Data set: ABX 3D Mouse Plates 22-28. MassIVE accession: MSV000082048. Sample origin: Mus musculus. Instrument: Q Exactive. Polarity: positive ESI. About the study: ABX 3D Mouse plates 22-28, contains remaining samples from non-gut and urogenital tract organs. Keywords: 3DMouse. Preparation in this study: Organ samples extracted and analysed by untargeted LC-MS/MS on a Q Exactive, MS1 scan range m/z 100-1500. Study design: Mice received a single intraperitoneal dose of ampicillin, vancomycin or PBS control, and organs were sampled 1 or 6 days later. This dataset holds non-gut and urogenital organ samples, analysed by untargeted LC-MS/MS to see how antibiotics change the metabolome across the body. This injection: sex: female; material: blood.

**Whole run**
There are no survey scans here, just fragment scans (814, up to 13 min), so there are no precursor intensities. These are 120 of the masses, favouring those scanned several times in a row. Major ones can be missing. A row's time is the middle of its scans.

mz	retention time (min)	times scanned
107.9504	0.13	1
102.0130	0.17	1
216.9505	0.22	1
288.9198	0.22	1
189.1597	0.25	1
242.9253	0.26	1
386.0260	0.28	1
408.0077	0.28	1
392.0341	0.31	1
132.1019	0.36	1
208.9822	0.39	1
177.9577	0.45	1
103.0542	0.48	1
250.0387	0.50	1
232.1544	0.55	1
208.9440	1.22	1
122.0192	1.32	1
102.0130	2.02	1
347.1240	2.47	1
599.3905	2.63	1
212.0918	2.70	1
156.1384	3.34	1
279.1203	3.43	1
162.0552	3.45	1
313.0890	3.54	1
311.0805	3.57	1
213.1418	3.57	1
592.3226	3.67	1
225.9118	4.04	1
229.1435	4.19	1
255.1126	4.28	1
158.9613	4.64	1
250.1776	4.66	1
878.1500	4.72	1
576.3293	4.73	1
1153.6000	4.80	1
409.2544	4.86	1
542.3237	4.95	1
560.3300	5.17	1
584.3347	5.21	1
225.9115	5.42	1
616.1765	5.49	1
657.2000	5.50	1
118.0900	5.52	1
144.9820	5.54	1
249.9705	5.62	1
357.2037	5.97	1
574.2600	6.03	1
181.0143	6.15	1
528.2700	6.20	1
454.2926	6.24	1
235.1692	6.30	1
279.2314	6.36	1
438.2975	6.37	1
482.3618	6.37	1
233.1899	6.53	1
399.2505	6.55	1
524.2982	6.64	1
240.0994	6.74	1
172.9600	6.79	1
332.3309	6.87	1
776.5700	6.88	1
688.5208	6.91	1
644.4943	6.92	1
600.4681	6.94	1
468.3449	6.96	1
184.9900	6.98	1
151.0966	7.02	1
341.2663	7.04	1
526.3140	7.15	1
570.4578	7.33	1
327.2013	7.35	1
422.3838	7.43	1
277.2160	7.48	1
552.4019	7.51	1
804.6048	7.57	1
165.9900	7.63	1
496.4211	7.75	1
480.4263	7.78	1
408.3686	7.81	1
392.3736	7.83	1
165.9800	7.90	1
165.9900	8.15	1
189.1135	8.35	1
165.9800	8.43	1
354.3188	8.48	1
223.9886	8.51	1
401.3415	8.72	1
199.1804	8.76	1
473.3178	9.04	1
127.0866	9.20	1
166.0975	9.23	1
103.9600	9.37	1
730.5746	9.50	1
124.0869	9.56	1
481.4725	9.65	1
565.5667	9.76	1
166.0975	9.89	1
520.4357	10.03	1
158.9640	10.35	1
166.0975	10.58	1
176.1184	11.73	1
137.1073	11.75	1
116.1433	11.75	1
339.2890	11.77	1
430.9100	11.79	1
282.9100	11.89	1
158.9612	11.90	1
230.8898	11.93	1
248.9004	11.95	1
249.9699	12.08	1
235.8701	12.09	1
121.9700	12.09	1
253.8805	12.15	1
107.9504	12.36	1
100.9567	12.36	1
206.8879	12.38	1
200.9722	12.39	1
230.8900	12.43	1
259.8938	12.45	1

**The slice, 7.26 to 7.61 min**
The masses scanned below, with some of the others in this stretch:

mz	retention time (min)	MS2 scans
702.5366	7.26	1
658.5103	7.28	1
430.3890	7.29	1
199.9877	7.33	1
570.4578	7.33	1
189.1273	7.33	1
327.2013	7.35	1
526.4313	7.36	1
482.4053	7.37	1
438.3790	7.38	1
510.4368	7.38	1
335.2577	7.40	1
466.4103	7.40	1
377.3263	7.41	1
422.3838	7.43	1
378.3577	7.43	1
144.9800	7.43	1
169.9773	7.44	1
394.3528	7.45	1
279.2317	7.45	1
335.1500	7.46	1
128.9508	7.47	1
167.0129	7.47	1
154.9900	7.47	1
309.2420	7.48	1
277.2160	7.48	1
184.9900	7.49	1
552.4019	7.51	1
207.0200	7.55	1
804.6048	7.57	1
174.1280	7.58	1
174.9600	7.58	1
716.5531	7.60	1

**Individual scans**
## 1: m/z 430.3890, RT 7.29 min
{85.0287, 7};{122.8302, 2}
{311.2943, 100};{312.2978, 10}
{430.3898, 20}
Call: Tentative composition C25H52NO4+. Confidence 0.87.
Structure candidates for C25H52NO4 [M]+, most likely first:
bis(2-hydroxyethyl)-methyl-(2-octadecanoyloxyethyl)azanium, CCCCCCCCCCCCCCCCCC(=O)OCC[N+](C)(CCO)CCO, p=0.45
something else, p=0.55

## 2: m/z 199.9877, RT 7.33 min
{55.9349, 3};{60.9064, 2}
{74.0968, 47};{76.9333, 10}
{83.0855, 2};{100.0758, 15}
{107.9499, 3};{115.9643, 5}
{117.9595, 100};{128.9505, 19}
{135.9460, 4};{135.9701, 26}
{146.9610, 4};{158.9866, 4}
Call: Likely inorganic or metal-containing ion. Confidence 0.80.

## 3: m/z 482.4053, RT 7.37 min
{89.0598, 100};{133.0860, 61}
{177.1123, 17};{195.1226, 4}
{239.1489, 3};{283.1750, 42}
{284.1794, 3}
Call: Likely formula C25H52O7 ([M+NH4]+, ion C25H56NO7+). Confidence 0.89. Class: Organooxygen compounds.
Structure candidates for C25H52O7 [M+NH4]+, most likely first:
CCCCCCCCCCCCCOCCOCCOCCOCCOCCOCCO, p=0.27
CCCCCCCCCCCC(C)OCCOCCOCCOCCOCCOCCO (in silico), p=0.08
something else, p=0.65

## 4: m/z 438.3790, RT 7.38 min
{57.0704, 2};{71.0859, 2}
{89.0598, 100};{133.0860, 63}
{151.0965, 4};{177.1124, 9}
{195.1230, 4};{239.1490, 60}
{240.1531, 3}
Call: Assigned ions: 239.1490 C10H23O6+, 151.0965 C6H15O4+. Likely formula C23H48O6 ([M+NH4]+, ion C23H52NO6+). Confidence 0.89. Class: Organooxygen compounds.
Structure candidates for C23H48O6 [M+NH4]+, most likely first:
2-[2-[2-[2-(2-tridecoxyethoxy)ethoxy]ethoxy]ethoxy]ethanol, CCCCCCCCCCCCCOCCOCCOCCOCCOCCO, p=0.20
CCCCCCCCCCCC(C)OCCOCCOCCOCCOCCO (in silico), p=0.11
something else, p=0.69

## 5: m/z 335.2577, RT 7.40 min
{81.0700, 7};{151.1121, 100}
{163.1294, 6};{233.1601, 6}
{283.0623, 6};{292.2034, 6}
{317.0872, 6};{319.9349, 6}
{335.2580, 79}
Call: Fragment formulas: 151.1121 C10H15O+, 81.0700 C6H9+. Tentative composition C21H35O3+. Confidence 0.72.
Structure candidates for C21H34O3 [M+H]+, most likely first:
CC(C)=CC(C)(C(=O)OC12CC3CC(CC(O)(C3)C1)C2)C(C)(C)C, p=0.09
CCCCCC1=C(C(=O)OCCC(C)CC=CC(C)C)CCC1=O, p=0.03
something else, p=0.88

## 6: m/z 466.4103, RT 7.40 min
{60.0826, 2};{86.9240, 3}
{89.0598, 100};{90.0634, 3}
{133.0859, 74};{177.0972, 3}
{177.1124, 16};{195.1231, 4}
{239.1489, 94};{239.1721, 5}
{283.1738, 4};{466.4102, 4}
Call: Likely formula C25H52O6 ([M+NH4]+, ion C25H56NO6+). Confidence 0.89.
Structure candidates for C25H52O6 [M+NH4]+, most likely first:
CCCCCCCCCCCCCCCOCCOCCOCCOCCOCCO, p=0.29
CCCCCCCCCCCCCC(C)OCCOCCOCCOCCOCCO (in silico), p=0.06
something else, p=0.65

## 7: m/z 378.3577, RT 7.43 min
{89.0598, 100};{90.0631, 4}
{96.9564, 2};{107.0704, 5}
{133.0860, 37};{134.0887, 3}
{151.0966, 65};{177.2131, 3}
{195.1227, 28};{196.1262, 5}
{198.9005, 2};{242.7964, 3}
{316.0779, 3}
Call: Tentative composition C21H48NO4+. Confidence 0.62.
Structure candidates for C21H44O4 [M+NH4]+, most likely first:
2-[2-(2-pentadecoxyethoxy)ethoxy]ethanol, CCCCCCCCCCCCCCCOCCOCCOCCO, p=0.47
something else, p=0.53

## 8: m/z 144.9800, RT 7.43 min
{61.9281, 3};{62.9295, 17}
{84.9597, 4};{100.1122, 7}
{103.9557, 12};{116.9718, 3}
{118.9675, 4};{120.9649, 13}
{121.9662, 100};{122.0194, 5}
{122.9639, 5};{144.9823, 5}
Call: Likely inorganic or metal-containing ion. Confidence 0.80.

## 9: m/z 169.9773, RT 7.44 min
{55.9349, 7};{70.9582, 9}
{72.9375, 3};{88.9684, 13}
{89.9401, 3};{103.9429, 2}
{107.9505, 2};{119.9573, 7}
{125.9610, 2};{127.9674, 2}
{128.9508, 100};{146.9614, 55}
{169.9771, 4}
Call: Likely inorganic or metal-containing ion. Confidence 0.80.

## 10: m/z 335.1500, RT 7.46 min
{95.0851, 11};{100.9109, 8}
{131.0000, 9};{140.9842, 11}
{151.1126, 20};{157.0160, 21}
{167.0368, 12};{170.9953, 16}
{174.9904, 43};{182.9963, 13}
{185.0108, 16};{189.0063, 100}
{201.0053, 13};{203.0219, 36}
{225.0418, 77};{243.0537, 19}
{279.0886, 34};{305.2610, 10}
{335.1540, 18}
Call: Probably not a sample metabolite as such: nickel adduct ion, NiC16H27N3O+. A better scan would help confirm this. Confidence 0.82.

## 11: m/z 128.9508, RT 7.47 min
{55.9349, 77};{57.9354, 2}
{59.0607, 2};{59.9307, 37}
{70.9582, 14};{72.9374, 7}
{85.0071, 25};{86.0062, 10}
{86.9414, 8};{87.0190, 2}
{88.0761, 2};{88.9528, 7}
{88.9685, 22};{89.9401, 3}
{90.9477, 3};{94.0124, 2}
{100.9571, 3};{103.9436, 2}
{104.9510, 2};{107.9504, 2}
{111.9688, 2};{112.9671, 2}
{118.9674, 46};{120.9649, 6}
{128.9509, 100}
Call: Likely inorganic or metal-containing ion. Confidence 0.80.

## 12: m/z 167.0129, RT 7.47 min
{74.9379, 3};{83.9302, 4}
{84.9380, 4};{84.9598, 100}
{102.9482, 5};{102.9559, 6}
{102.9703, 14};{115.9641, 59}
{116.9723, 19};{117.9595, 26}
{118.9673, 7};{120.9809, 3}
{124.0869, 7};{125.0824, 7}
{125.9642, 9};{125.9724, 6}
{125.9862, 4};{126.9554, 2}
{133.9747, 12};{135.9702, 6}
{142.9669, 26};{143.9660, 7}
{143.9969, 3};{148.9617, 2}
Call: Likely inorganic or metal-containing ion. Confidence 0.80.

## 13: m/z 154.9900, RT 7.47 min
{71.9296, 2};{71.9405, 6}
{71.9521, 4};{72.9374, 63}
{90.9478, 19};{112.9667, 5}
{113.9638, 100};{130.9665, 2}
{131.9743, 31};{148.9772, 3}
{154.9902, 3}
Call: Likely inorganic or metal-containing ion. Confidence 0.80.

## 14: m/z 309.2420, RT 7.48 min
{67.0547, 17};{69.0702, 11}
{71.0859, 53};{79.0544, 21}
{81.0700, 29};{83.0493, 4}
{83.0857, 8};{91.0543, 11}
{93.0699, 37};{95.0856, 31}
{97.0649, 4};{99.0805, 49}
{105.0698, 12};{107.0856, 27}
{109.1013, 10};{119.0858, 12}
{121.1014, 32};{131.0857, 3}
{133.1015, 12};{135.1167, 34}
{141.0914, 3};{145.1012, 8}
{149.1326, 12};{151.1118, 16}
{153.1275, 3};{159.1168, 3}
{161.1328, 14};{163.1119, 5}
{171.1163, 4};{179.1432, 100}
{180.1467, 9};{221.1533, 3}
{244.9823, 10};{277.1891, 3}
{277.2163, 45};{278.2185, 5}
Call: Tentatively the lipid FA 18:3;O methyl ester (C19H32O3, [M+H]+). Confidence 0.65.

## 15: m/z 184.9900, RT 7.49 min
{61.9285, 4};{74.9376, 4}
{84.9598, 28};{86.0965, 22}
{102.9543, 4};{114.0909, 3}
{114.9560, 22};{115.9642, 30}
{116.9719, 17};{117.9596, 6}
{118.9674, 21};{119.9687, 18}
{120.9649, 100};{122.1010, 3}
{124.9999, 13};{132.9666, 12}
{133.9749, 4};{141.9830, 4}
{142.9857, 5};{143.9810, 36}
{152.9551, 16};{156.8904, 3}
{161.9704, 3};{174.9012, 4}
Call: Likely inorganic or metal-containing ion. Confidence 0.80.

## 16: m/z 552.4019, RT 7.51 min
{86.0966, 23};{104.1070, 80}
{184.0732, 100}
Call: Fragments: 184.0732 C5H15NO4P+, 104.1070 C5H14NO+. Likely formula C28H58NO7P ([M+H]+, ion C28H59NO7P+). Confidence 0.98. Class: Glycerophospholipids.

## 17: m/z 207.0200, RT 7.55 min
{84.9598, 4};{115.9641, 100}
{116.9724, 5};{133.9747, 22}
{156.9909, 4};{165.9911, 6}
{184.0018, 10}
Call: Likely inorganic or metal-containing ion. A better scan would help confirm this. Confidence 0.78.

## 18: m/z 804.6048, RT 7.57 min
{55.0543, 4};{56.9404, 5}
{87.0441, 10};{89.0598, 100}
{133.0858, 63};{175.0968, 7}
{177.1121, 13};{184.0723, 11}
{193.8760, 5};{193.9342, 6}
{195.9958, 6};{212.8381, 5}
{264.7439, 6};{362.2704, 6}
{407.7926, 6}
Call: Fragments with one fitting formula: 133.0858 C6H13O3+, 89.0598 C4H9O2+, 87.0441 C4H7O2+.

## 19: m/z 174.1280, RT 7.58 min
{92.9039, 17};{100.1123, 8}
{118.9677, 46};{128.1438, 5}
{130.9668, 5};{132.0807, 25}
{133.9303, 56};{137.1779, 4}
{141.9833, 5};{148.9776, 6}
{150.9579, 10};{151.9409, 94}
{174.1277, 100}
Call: Tentative composition C12H16N+. A better scan would help confirm this. Much of the strong signal is not assigned to this ion.

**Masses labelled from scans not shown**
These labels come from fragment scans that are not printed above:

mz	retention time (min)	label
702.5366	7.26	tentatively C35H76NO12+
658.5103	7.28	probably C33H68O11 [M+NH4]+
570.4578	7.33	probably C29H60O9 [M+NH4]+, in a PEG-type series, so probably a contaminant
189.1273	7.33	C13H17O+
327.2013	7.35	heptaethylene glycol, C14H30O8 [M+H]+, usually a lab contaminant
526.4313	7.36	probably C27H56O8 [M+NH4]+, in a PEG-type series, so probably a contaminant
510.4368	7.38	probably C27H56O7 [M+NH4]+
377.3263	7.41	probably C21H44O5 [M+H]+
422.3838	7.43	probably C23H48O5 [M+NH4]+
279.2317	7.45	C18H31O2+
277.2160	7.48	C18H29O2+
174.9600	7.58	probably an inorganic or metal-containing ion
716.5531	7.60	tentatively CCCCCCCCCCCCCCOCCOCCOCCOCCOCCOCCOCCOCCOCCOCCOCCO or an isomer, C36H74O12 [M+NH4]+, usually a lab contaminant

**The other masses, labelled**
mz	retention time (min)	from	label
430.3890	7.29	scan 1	tentatively C25H52NO4+
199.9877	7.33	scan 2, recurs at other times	probably an inorganic or metal-containing ion (perhaps background, or a peak's tail)
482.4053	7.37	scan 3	probably C25H52O7 [M+NH4]+, in a PEG-type series, so probably a contaminant
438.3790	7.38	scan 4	probably C23H48O6 [M+NH4]+, in a PEG-type series, so probably a contaminant
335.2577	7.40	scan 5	tentatively C21H35O3+
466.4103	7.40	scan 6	probably C25H52O6 [M+NH4]+
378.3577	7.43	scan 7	tentatively C21H48NO4+
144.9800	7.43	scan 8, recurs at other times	probably an inorganic or metal-containing ion (perhaps background, or a peak's tail)
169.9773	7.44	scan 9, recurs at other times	probably an inorganic or metal-containing ion (perhaps background, or a peak's tail)
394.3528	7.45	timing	probably [M+NH4]+ of the molecule that gives 377.3263 (C21H44O5)
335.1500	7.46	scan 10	probably a nickel adduct ion
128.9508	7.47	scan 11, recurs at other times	probably an inorganic or metal-containing ion (perhaps background, or a peak's tail)
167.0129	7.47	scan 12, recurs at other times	probably an inorganic or metal-containing ion (perhaps background, or a peak's tail)
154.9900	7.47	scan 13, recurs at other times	probably an inorganic or metal-containing ion (perhaps background, or a peak's tail)
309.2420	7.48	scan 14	tentatively FA 18:3;O methyl ester, C19H32O3 [M+H]+
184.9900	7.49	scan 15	probably an inorganic or metal-containing ion
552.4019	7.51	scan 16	probably C28H58NO7P [M+H]+
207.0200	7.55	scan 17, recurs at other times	probably an inorganic or metal-containing ion (perhaps background, or a peak's tail)
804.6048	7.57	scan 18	no label
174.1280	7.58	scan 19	tentatively C12H16N+ (the spectrum may be mixed)

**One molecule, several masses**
- At 7.41 min, 2 masses probably come from one molecule, C21H44O5: 377.3263 [M+H]+ and 394.3528 [M+NH4]+.